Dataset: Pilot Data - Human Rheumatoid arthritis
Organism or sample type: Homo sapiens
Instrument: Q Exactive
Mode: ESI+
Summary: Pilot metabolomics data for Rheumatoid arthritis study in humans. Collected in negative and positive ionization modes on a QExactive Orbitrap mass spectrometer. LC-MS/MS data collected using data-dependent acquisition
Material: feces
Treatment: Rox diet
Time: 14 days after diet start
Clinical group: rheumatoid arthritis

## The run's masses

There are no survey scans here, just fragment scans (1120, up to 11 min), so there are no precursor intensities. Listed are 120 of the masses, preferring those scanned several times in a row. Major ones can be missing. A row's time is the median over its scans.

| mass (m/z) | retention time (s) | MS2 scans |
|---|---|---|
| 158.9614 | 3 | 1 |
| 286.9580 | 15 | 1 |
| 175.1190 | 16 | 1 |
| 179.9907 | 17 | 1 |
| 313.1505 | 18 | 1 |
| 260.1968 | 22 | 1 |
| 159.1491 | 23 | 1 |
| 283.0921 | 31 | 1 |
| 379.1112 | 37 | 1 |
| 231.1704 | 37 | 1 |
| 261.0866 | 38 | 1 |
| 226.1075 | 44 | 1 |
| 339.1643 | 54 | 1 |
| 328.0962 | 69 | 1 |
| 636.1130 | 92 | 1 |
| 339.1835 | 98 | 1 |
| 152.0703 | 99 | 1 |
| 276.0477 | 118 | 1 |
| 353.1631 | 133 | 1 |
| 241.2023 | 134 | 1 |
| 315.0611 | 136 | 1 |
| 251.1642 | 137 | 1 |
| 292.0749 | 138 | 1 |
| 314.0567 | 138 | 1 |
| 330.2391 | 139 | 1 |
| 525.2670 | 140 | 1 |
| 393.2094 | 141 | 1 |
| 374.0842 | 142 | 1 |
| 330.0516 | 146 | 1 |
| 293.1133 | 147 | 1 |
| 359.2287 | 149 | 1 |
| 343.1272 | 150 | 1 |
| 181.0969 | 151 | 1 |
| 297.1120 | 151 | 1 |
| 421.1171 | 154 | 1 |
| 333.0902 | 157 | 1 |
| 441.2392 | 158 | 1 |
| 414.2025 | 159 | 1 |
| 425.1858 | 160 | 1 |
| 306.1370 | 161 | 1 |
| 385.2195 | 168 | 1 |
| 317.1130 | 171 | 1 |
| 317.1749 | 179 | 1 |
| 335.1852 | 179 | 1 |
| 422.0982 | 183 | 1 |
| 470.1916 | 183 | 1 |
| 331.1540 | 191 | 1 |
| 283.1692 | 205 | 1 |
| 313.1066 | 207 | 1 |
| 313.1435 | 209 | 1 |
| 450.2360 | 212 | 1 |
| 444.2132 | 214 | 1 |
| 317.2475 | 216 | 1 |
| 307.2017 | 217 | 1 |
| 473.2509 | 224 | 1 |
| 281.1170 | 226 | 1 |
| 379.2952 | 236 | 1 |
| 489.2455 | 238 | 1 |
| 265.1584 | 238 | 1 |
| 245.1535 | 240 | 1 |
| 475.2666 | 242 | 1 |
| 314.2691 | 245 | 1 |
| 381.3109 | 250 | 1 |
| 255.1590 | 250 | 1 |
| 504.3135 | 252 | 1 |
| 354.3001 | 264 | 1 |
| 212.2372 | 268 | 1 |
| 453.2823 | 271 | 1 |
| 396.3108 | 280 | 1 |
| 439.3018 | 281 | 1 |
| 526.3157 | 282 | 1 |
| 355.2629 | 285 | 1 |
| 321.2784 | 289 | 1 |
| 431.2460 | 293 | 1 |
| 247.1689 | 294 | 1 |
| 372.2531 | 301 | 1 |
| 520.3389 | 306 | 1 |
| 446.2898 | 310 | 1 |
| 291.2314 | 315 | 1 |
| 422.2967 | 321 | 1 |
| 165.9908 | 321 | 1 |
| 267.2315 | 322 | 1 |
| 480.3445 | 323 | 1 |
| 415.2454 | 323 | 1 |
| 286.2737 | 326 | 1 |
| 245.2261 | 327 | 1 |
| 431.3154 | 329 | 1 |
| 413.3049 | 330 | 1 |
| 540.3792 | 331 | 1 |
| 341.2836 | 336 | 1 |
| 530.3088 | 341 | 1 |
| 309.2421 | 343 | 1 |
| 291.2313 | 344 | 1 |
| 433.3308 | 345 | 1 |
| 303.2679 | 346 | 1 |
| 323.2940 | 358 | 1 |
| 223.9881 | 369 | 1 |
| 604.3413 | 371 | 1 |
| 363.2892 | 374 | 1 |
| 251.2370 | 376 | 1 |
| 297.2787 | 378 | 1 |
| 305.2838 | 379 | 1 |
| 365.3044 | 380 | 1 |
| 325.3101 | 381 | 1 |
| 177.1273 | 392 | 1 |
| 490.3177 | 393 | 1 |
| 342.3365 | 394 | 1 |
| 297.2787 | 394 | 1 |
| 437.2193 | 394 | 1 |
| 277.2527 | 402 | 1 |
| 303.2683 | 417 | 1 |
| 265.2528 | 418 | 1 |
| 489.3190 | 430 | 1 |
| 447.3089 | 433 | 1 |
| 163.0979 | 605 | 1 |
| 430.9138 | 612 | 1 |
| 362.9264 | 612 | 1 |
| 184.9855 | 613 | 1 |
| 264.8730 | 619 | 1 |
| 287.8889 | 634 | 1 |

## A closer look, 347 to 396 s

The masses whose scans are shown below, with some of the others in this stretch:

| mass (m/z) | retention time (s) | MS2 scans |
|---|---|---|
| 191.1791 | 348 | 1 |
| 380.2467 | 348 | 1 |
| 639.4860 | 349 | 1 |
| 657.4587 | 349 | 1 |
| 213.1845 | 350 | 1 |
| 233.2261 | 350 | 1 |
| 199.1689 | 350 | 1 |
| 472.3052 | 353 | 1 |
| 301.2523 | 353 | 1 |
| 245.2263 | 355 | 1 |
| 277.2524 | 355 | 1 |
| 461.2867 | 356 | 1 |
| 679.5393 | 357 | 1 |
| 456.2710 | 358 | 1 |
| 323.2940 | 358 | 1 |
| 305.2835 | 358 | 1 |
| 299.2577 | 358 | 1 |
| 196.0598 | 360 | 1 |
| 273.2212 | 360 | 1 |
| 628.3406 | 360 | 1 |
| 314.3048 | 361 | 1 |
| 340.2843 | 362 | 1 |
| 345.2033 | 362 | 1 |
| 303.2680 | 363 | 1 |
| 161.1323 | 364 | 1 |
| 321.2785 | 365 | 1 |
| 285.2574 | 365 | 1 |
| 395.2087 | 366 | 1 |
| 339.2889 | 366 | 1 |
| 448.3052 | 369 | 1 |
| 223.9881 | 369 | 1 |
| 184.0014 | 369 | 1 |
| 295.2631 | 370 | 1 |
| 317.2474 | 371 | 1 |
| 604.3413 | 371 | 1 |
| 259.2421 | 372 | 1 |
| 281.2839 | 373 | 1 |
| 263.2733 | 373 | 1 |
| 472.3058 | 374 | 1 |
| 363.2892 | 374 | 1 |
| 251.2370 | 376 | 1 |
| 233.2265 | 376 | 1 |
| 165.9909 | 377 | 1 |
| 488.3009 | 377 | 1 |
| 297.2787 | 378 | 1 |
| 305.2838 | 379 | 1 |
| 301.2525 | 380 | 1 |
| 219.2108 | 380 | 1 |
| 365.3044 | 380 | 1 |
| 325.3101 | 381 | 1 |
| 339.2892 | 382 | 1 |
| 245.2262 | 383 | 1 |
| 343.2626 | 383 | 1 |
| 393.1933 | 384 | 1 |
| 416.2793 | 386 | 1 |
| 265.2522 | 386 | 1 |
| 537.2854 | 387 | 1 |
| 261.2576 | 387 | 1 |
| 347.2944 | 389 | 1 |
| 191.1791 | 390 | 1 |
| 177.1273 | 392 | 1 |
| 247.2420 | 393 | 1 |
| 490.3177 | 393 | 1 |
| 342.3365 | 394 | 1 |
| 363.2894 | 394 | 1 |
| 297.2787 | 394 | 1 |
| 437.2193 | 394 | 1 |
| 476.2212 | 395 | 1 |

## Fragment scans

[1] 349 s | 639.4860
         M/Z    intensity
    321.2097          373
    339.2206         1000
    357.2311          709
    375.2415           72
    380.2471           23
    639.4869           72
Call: Ranked ion formulas (unconfirmed): C36H68N2O5P+ 0.15.

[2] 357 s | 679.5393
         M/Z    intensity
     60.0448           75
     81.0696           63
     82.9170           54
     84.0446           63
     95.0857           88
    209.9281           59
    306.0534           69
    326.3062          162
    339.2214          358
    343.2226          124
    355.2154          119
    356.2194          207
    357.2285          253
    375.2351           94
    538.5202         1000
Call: Mass differences fit C2H8NO4P to 538.5202. Fragments with one fitting formula: 95.0857 C7H11+, 84.0446 C4H6NO+, 81.0696 C6H9+, 60.0448 C2H6NO+.

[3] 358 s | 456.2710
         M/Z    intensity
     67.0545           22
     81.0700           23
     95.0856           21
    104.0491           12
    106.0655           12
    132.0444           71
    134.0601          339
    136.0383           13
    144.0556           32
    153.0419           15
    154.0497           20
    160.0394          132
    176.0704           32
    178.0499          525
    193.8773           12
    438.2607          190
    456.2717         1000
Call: Tentative composition C25H39NNaO5+. Another ion of the same compound would help confirm this.
Peak formulas, by exact mass:
  67.0545 = C5H7+
  81.0700 = C6H9+
  132.0444 = C8H6NO+
  134.0601 = C8H8NO+
  160.0394 = C9H6NO2+
  176.0704 = C10H10NO2+
  178.0499 = C9H8NO3+
  438.2607 = C25H37NNaO4+ (loss of H2O)
  456.2717 = C25H39NNaO5+ (precursor)

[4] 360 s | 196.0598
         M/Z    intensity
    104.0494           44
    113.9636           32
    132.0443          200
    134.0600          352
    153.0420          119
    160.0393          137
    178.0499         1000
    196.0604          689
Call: Ion C9H10NO4+, likely [M+H]+ of C9H9NO4; structure open.
Peak formulas, by exact mass:
  104.0494 = C7H6N+ (loss of C2H4O4)
  132.0443 = C8H6NO+ (loss of CH2O2 + H2O)
  134.0600 = C8H8NO+ (loss of CH2O3)
  153.0420 = C7H7NO3+•
  160.0393 = C9H6NO2+ (loss of 2 H2O)
  178.0499 = C9H8NO3+ (loss of H2O)
  196.0604 = C9H10NO4+ (precursor)
Ranked candidates for C9H9NO4 [M+H]+:
  N-Acetyl Mesalazine, CC(=O)Nc1ccc(O)c(C(=O)O)c1 (0.13)
  none of these (0.87)

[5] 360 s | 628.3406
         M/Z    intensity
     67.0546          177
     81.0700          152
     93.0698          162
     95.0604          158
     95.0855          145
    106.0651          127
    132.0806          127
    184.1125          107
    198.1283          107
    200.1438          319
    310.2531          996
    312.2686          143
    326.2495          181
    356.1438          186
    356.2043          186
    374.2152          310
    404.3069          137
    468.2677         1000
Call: Fragments with one fitting formula: 132.0806 C9H10N+, 106.0651 C7H8N+, 95.0855 C7H11+, 95.0604 C5H7N2+, 93.0698 C7H9+, 81.0700 C6H9+, 67.0546 C5H7+.

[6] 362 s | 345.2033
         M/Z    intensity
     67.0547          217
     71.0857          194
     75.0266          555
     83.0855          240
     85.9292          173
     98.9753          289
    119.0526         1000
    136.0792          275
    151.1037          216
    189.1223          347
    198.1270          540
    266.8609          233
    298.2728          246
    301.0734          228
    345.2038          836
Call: Fragments with one fitting formula: 83.0855 C6H11+, 71.0857 C5H11+, 67.0547 C5H7+.

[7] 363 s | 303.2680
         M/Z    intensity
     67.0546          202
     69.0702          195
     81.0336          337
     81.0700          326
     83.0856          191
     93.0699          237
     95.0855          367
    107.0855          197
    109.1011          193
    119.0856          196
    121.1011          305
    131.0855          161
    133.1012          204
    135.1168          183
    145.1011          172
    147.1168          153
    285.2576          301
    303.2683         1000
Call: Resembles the [M+H-H2O]+ spectrum of FA 18:3 (m/z 261.2213); the precursor differs by +C3H6. That gives C21H35O+. Suggests C3H6 more (longer chain). The link is tentative.
Peak formulas, by exact mass:
  67.0546 = C5H7+
  69.0702 = C5H9+
  81.0700 = C6H9+
  83.0856 = C6H11+
  93.0699 = C7H9+
  95.0855 = C7H11+
  107.0855 = C8H11+
  109.1011 = C8H13+
  119.0856 = C9H11+
  121.1011 = C9H13+
  131.0855 = C10H11+
  133.1012 = C10H13+
  135.1168 = C10H15+
  145.1011 = C11H13+
  147.1168 = C11H15+
  285.2576 = C21H33+ (loss of H2O)
  303.2683 = C21H35O+ (precursor)

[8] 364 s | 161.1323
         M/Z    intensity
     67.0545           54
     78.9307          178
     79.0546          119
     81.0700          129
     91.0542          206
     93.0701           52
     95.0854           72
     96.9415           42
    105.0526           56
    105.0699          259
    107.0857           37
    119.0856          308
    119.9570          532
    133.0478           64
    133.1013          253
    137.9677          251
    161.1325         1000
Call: The ion is C12H17+.
Peak formulas, by exact mass:
  67.0545 = C5H7+ (loss of C7H10)
  79.0546 = C6H7+ (loss of C6H10)
  81.0700 = C6H9+ (loss of C6H8)
  91.0542 = C7H7+ (loss of C5H10)
  93.0701 = C7H9+ (loss of C5H8)
  95.0854 = C7H11+ (loss of C5H6)
  105.0699 = C8H9+ (loss of C4H8)
  107.0857 = C8H11+ (loss of C4H6)
  119.0856 = C9H11+ (loss of C3H6)
  133.1013 = C10H13+ (loss of C2H4)
  161.1325 = C12H17+ (precursor)
Ranked candidates for C12H18O [M+H-H2O]+:
  CC1(C)C2CC=C(C3(O)CC3)C1C2 (0.06)
  2-ethenyl-6-ethylidenebicyclo[2.2.2]octan-2-ol, C=CC1(O)CC2CCC1C(=CC)C2 (0.06)
  none of these (0.88)

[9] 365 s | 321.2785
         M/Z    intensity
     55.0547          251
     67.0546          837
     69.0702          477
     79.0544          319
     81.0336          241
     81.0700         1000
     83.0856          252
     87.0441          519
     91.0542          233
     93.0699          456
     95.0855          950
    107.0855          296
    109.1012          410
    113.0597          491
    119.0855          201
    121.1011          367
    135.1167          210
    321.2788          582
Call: The ion is C21H37O2+.
Peak formulas, by exact mass:
  55.0547 = C4H7+
  67.0546 = C5H7+
  69.0702 = C5H9+
  79.0544 = C6H7+
  81.0336 = C5H5O+
  81.0700 = C6H9+
  83.0856 = C6H11+
  87.0441 = C4H7O2+
  91.0542 = C7H7+
  93.0699 = C7H9+
  95.0855 = C7H11+
  107.0855 = C8H11+
  109.1012 = C8H13+
  113.0597 = C6H9O2+
  119.0855 = C9H11+
  121.1011 = C9H13+
  135.1167 = C10H15+
  321.2788 = C21H37O2+ (precursor)

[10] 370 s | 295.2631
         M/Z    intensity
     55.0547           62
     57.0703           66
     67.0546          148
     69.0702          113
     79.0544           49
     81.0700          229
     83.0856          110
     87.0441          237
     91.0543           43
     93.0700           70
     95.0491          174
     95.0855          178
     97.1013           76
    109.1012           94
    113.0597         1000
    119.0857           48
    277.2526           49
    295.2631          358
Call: The ion is C19H35O2+.
Peak formulas, by exact mass:
  55.0547 = C4H7+
  57.0703 = C4H9+
  67.0546 = C5H7+
  69.0702 = C5H9+
  79.0544 = C6H7+
  81.0700 = C6H9+
  83.0856 = C6H11+
  87.0441 = C4H7O2+
  91.0543 = C7H7+
  93.0700 = C7H9+
  95.0491 = C6H7O+
  95.0855 = C7H11+
  97.1013 = C7H13+
  109.1012 = C8H13+
  113.0597 = C6H9O2+
  119.0857 = C9H11+
  277.2526 = C19H33O+ (loss of H2O)
  295.2631 = C19H35O2+ (precursor)

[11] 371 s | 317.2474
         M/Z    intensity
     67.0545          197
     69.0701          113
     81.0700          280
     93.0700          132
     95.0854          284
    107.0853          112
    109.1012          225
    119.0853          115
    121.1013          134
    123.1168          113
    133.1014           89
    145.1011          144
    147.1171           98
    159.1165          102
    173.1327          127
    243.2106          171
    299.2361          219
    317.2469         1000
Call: The ion is C21H33O2+.
Peak formulas, by exact mass:
  67.0545 = C5H7+
  69.0701 = C5H9+
  81.0700 = C6H9+
  93.0700 = C7H9+
  95.0854 = C7H11+
  107.0853 = C8H11+
  109.1012 = C8H13+
  119.0853 = C9H11+
  121.1013 = C9H13+
  123.1168 = C9H15+
  133.1014 = C10H13+
  145.1011 = C11H13+
  147.1171 = C11H15+
  159.1165 = C12H15+
  173.1327 = C13H17+
  243.2106 = C18H27+ (loss of C3H6O2)
  299.2361 = C21H31O+ (loss of H2O)
  317.2469 = C21H33O2+ (precursor)

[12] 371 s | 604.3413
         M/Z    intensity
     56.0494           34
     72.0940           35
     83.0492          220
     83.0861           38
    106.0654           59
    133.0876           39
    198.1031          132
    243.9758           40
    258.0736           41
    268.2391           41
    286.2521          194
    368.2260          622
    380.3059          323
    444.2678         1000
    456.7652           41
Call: Ranked ion formulas (unconfirmed): C32H50N3O6S+ 0.26. Fragments with one fitting formula: 106.0654 C7H8N+, 83.0492 C5H7O+.

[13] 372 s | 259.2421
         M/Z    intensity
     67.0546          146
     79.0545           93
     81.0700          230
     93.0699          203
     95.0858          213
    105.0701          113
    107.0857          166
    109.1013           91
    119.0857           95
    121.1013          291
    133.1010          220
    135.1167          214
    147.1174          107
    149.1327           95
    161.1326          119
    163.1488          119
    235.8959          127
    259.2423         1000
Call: The ion is C19H31+.
Peak formulas, by exact mass:
  67.0546 = C5H7+
  79.0545 = C6H7+
  81.0700 = C6H9+
  93.0699 = C7H9+
  95.0858 = C7H11+
  105.0701 = C8H9+
  107.0857 = C8H11+
  109.1013 = C8H13+
  119.0857 = C9H11+
  121.1013 = C9H13+
  133.1010 = C10H13+
  135.1167 = C10H15+
  147.1174 = C11H15+
  149.1327 = C11H17+
  161.1326 = C12H17+ (loss of C7H14)
  163.1488 = C12H19+ (loss of C7H12)
  259.2423 = C19H31+ (precursor)

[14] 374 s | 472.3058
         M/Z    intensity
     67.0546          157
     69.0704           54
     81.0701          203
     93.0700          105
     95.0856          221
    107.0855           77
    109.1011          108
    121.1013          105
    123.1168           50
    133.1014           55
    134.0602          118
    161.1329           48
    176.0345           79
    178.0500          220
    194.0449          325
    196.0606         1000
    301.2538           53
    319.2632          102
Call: Tentative composition C28H42NO5+.
Peak formulas, by exact mass:
  67.0546 = C5H7+
  69.0704 = C5H9+
  81.0701 = C6H9+
  93.0700 = C7H9+
  95.0856 = C7H11+
  107.0855 = C8H11+
  109.1011 = C8H13+
  121.1013 = C9H13+
  123.1168 = C9H15+
  133.1014 = C10H13+
  134.0602 = C8H8NO+
  161.1329 = C12H17+
  176.0345 = C9H6NO3+
  178.0500 = C9H8NO3+
  194.0449 = C9H8NO4+
  196.0606 = C9H10NO4+
  301.2538 = C21H33O+
  319.2632 = C21H35O2+

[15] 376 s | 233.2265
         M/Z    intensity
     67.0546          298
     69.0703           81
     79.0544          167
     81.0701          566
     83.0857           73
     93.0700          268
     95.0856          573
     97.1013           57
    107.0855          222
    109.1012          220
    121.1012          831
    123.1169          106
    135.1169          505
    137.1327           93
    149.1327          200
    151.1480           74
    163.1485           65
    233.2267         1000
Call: The ion is C17H29+.
Peak formulas, by exact mass:
  67.0546 = C5H7+
  69.0703 = C5H9+
  79.0544 = C6H7+
  81.0701 = C6H9+
  83.0857 = C6H11+
  93.0700 = C7H9+
  95.0856 = C7H11+
  97.1013 = C7H13+
  107.0855 = C8H11+
  109.1012 = C8H13+
  121.1012 = C9H13+
  123.1169 = C9H15+
  135.1169 = C10H15+ (loss of C7H14)
  137.1327 = C10H17+ (loss of C7H12)
  149.1327 = C11H17+ (loss of C6H12)
  151.1480 = C11H19+ (loss of C6H10)
  163.1485 = C12H19+ (loss of C5H10)
  233.2267 = C17H29+ (precursor)

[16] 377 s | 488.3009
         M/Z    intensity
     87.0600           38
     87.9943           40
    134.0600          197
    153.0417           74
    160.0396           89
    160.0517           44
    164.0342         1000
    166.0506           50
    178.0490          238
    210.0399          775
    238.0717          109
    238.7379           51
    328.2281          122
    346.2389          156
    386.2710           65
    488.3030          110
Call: Tentative composition C28H42NO6+.
Peak formulas, by exact mass:
  134.0600 = C8H8NO+
  160.0396 = C9H6NO2+
  164.0342 = C8H6NO3+
  166.0506 = C8H8NO3+
  178.0490 = C9H8NO3+
  210.0399 = C9H8NO5+
  238.0717 = C11H12NO5+
  328.2281 = C21H30NO2+
  346.2389 = C21H32NO3+
  488.3030 = C28H42NO6+ (precursor)

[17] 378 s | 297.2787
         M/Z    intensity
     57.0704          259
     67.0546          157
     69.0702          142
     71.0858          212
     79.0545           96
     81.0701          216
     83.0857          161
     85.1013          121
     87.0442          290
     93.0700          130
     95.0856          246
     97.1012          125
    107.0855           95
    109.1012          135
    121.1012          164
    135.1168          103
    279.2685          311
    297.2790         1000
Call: The ion is C19H37O2+.
Peak formulas, by exact mass:
  57.0704 = C4H9+
  67.0546 = C5H7+
  69.0702 = C5H9+
  71.0858 = C5H11+
  79.0545 = C6H7+
  81.0701 = C6H9+
  83.0857 = C6H11+
  85.1013 = C6H13+
  87.0442 = C4H7O2+
  93.0700 = C7H9+
  95.0856 = C7H11+
  97.1012 = C7H13+
  107.0855 = C8H11+
  109.1012 = C8H13+
  121.1012 = C9H13+
  135.1168 = C10H15+
  279.2685 = C19H35O+ (loss of H2O)
  297.2790 = C19H37O2+ (precursor)

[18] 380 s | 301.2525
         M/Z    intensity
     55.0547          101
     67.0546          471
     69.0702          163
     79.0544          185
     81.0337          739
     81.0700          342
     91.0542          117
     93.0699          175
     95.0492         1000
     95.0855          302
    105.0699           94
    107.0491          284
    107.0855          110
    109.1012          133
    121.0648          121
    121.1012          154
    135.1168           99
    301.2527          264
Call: The ion is C21H33O+.
Peak formulas, by exact mass:
  55.0547 = C4H7+
  67.0546 = C5H7+
  69.0702 = C5H9+
  79.0544 = C6H7+
  81.0337 = C5H5O+
  81.0700 = C6H9+
  91.0542 = C7H7+
  93.0699 = C7H9+
  95.0492 = C6H7O+
  95.0855 = C7H11+
  105.0699 = C8H9+
  107.0491 = C7H7O+
  107.0855 = C8H11+
  109.1012 = C8H13+
  121.0648 = C8H9O+
  121.1012 = C9H13+
  135.1168 = C10H15+
  301.2527 = C21H33O+ (precursor)
Ranked candidates:
  2-[(1E,8Z,11Z)-heptadeca-1,8,11-trienyl]furan, CCCCCC=CCC=CCCCCCC=Cc1ccco1 as [M+H]+ (0.29)
  1,4-Epoxy-16-hydroxyheneicos-1,3,12,14-tetraene, CCCCCC(O)C=CC=CCCCCCCCc1ccco1 as [M+H-H2O]+ (0.09)
  none of these (0.62)

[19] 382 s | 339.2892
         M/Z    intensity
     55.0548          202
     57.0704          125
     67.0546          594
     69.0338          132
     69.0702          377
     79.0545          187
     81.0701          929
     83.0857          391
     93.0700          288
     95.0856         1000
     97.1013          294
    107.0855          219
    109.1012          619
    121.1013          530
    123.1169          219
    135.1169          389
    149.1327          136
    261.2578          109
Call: Ion C21H39O3+, likely [M+H-H2O]+ of C21H40O4; structure open. Likely class: Glycerolipids.
Peak formulas, by exact mass:
  55.0548 = C4H7+
  57.0704 = C4H9+
  67.0546 = C5H7+
  69.0338 = C4H5O+
  69.0702 = C5H9+
  79.0545 = C6H7+
  81.0701 = C6H9+
  83.0857 = C6H11+
  93.0700 = C7H9+
  95.0856 = C7H11+
  97.1013 = C7H13+
  107.0855 = C8H11+
  109.1012 = C8H13+
  121.1013 = C9H13+
  123.1169 = C9H15+
  135.1169 = C10H15+
  149.1327 = C11H17+
  261.2578 = C19H33+ (loss of C2H6O3)

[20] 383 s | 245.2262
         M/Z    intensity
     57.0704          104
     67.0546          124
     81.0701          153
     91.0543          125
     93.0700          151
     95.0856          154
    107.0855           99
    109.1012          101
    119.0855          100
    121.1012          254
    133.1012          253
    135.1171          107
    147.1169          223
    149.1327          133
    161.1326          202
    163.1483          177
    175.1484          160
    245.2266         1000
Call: The ion is C18H29+. Possibly formed in the source.
Peak formulas, by exact mass:
  57.0704 = C4H9+
  67.0546 = C5H7+
  81.0701 = C6H9+
  91.0543 = C7H7+
  93.0700 = C7H9+
  95.0856 = C7H11+
  107.0855 = C8H11+
  109.1012 = C8H13+
  119.0855 = C9H11+
  121.1012 = C9H13+
  133.1012 = C10H13+
  135.1171 = C10H15+
  147.1169 = C11H15+ (loss of C7H14)
  149.1327 = C11H17+ (loss of C7H12)
  161.1326 = C12H17+ (loss of C6H12)
  163.1483 = C12H19+ (loss of C6H10)
  175.1484 = C13H19+ (loss of C5H10)
  245.2266 = C18H29+ (precursor)

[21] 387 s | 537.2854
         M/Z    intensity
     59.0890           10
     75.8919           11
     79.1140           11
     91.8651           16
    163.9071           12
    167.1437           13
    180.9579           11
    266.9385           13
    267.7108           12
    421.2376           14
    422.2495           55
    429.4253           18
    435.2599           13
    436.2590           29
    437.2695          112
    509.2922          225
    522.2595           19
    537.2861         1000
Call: Tentative composition C33H37N4O3+. Likely class: Tetrapyrroles and derivatives.
Peak formulas, by exact mass:
  167.1437 = C11H19O+
  421.2376 = C28H29N4+
  422.2495 = C30H32NO+
  437.2695 = C29H33N4+
  509.2922 = C32H37N4O2+ (loss of CO)
  537.2861 = C33H37N4O3+ (precursor)
Ranked candidates for C33H36N4O3 [M+H]+:
  C=Cc1c(C)c2[nH]c1=CC1=NC(=Cc3[nH]c4c(c3C)C(=O)OC(=O)C4C3N=C(C=2)C(C)C3CCC)C(CC)=C1C (0.13)
  C=Cc1c(C)c2cc3nc(c(C)c4nc(cc5[nH]c(cc1[nH]2)c(C)c5CC)C(C)=C4)C(CCC(=O)OC=O)C3C (0.10)
  C=Cc1c2[nH]c(c1C)C=C1NC(=C3CC(=O)OC(=O)c4c3[nH]c(c4C)C=c3[nH]c(c(C)c3CC)=C2)C(CC)C1C (0.04)
  none of these (0.73)

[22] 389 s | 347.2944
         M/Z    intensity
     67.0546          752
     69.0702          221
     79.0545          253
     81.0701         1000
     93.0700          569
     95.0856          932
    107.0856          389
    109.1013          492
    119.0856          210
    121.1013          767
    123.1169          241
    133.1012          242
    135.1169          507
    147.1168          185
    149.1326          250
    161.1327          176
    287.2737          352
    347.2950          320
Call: The ion is C23H39O2+.
Peak formulas, by exact mass:
  67.0546 = C5H7+
  69.0702 = C5H9+
  79.0545 = C6H7+
  81.0701 = C6H9+
  93.0700 = C7H9+
  95.0856 = C7H11+
  107.0856 = C8H11+
  109.1013 = C8H13+
  119.0856 = C9H11+
  121.1013 = C9H13+
  123.1169 = C9H15+
  133.1012 = C10H13+
  135.1169 = C10H15+
  147.1168 = C11H15+
  149.1326 = C11H17+
  161.1327 = C12H17+
  287.2737 = C21H35+ (loss of C2H4O2)
  347.2950 = C23H39O2+ (precursor)

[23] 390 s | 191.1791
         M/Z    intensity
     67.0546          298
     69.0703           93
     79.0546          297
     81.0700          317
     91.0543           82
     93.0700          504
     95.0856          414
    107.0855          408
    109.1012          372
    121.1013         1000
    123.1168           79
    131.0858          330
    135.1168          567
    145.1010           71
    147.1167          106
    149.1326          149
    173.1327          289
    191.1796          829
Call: The ion is C14H23+.
Peak formulas, by exact mass:
  67.0546 = C5H7+
  69.0703 = C5H9+
  79.0546 = C6H7+
  81.0700 = C6H9+
  91.0543 = C7H7+
  93.0700 = C7H9+ (loss of C7H14)
  95.0856 = C7H11+ (loss of C7H12)
  107.0855 = C8H11+ (loss of C6H12)
  109.1012 = C8H13+ (loss of C6H10)
  121.1013 = C9H13+ (loss of C5H10)
  123.1168 = C9H15+ (loss of C5H8)
  135.1168 = C10H15+ (loss of C4H8)
  147.1167 = C11H15+ (loss of C3H8)
  149.1326 = C11H17+ (loss of C3H6)
  191.1796 = C14H23+ (precursor)

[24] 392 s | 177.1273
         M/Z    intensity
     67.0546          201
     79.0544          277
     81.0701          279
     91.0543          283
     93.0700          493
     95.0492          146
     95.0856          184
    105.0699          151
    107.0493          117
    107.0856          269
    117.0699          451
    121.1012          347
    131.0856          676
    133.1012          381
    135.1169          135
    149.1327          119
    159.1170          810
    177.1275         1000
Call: The ion is C12H17O+.
Peak formulas, by exact mass:
  67.0546 = C5H7+
  79.0544 = C6H7+ (loss of C6H10O)
  81.0701 = C6H9+ (loss of C6H8O)
  91.0543 = C7H7+ (loss of C5H10O)
  93.0700 = C7H9+ (loss of C5H8O)
  95.0492 = C6H7O+ (loss of C6H10)
  95.0856 = C7H11+ (loss of C5H6O)
  105.0699 = C8H9+ (loss of C4H8O)
  107.0493 = C7H7O+ (loss of C5H10)
  107.0856 = C8H11+ (loss of C4H6O)
  117.0699 = C9H9+ (loss of C3H8O)
  121.1012 = C9H13+ (loss of C3H4O)
  131.0856 = C10H11+ (loss of C2H6O)
  133.1012 = C10H13+ (loss of C2H4O)
  135.1169 = C10H15+ (loss of C2H2O)
  149.1327 = C11H17+ (loss of CO)
  159.1170 = C12H15+ (loss of H2O)
  177.1275 = C12H17O+ (precursor)

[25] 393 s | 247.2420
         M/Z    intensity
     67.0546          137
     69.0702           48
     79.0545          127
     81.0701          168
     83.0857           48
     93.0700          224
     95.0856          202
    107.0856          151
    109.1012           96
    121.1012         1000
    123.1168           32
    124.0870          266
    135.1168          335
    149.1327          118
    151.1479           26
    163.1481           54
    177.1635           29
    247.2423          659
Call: The ion is C18H31+.
Peak formulas, by exact mass:
  67.0546 = C5H7+
  69.0702 = C5H9+
  79.0545 = C6H7+
  81.0701 = C6H9+
  83.0857 = C6H11+
  93.0700 = C7H9+
  95.0856 = C7H11+
  107.0856 = C8H11+
  109.1012 = C8H13+
  121.1012 = C9H13+
  135.1168 = C10H15+
  149.1327 = C11H17+ (loss of C7H14)
  163.1481 = C12H19+ (loss of C6H12)
  247.2423 = C18H31+ (precursor)

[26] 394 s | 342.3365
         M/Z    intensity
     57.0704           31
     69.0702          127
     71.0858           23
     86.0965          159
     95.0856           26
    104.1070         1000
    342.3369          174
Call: Level 3: related to the [M+H]+ ion of Palmitoylethanolamide, CCCCCCCCCCCCCCCC(=O)NCCO, with +C3H6 (+42.0470 Da). So [M+H]+ of C21H43NO2. Suggests C3H6 more (longer chain). The link is tentative.
Peak formulas, by exact mass:
  57.0704 = C4H9+
  69.0702 = C5H9+
  71.0858 = C5H11+
  86.0965 = C5H12N+
  95.0856 = C7H11+
  104.1070 = C5H14NO+
  342.3369 = C21H44NO2+ (precursor)

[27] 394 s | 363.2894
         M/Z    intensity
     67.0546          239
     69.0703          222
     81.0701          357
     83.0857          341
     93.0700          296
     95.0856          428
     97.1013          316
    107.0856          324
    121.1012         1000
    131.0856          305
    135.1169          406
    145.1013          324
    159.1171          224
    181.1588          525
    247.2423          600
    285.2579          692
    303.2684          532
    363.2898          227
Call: The ion is C23H39O3+.
Peak formulas, by exact mass:
  67.0546 = C5H7+
  69.0703 = C5H9+
  81.0701 = C6H9+
  83.0857 = C6H11+
  93.0700 = C7H9+
  95.0856 = C7H11+
  97.1013 = C7H13+
  107.0856 = C8H11+
  121.1012 = C9H13+
  131.0856 = C10H11+
  135.1169 = C10H15+
  145.1013 = C11H13+
  159.1171 = C12H15+
  181.1588 = C12H21O+
  247.2423 = C18H31+
  285.2579 = C21H33+ (loss of C2H6O3)
  303.2684 = C21H35O+ (loss of C2H4O2)
  363.2898 = C23H39O3+ (precursor)

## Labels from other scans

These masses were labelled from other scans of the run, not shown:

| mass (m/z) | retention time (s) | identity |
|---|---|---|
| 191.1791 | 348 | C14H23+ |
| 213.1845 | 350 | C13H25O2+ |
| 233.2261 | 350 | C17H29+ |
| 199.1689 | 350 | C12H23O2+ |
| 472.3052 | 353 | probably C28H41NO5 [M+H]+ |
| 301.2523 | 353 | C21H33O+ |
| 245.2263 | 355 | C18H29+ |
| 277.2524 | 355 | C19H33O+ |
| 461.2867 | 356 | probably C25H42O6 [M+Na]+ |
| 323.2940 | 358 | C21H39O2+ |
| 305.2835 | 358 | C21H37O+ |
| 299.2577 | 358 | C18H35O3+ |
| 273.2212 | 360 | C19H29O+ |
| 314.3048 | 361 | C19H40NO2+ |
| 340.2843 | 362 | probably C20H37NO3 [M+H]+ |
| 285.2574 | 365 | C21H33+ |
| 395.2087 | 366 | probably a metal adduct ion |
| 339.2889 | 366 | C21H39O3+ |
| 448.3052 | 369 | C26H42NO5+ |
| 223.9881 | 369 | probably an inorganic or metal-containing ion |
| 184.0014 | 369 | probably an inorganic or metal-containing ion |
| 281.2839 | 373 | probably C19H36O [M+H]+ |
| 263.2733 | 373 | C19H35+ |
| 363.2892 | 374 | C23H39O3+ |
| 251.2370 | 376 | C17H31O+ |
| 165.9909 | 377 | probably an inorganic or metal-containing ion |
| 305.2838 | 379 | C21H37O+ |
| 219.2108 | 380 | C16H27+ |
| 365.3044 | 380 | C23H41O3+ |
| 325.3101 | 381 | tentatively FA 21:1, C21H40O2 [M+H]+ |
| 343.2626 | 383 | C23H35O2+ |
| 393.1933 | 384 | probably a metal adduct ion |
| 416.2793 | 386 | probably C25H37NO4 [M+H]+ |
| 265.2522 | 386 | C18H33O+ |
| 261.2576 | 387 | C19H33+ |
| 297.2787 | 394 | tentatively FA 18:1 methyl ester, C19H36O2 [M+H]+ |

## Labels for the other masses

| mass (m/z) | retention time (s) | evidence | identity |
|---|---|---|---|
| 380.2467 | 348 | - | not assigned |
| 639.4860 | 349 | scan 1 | not assigned |
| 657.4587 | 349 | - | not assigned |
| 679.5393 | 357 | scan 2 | not assigned |
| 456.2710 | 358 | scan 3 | tentatively C25H39NNaO5+ |
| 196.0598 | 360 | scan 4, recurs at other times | probably C9H9NO4 [M+H]+ (perhaps background, or a peak's tail) |
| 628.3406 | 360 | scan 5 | not assigned |
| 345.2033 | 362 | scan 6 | not assigned |
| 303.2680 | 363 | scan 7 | C21H35O+ |
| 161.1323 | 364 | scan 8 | C12H17+ |
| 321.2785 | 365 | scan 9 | C21H37O2+ |
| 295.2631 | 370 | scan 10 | C19H35O2+ |
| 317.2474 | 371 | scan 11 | C21H33O2+ |
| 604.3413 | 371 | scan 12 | not assigned |
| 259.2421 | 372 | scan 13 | C19H31+ |
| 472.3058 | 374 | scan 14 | tentatively C28H42NO5+ |
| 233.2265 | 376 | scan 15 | C17H29+ |
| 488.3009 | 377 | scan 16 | tentatively C28H42NO6+ |
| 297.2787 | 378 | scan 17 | C19H37O2+ |
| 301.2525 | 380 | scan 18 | C21H33O+ |
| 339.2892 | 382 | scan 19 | probably C21H40O4 [M+H-H2O]+ |
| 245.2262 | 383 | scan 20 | C18H29+ |
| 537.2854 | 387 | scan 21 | tentatively C33H37N4O3+ |
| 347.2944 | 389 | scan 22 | C23H39O2+ |
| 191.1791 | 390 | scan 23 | C14H23+ |
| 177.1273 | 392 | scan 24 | C12H17O+ |
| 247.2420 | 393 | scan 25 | C18H31+ |
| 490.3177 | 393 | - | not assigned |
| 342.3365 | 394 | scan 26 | probably C21H43NO2 [M+H]+ |
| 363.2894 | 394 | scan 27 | C23H39O3+ |
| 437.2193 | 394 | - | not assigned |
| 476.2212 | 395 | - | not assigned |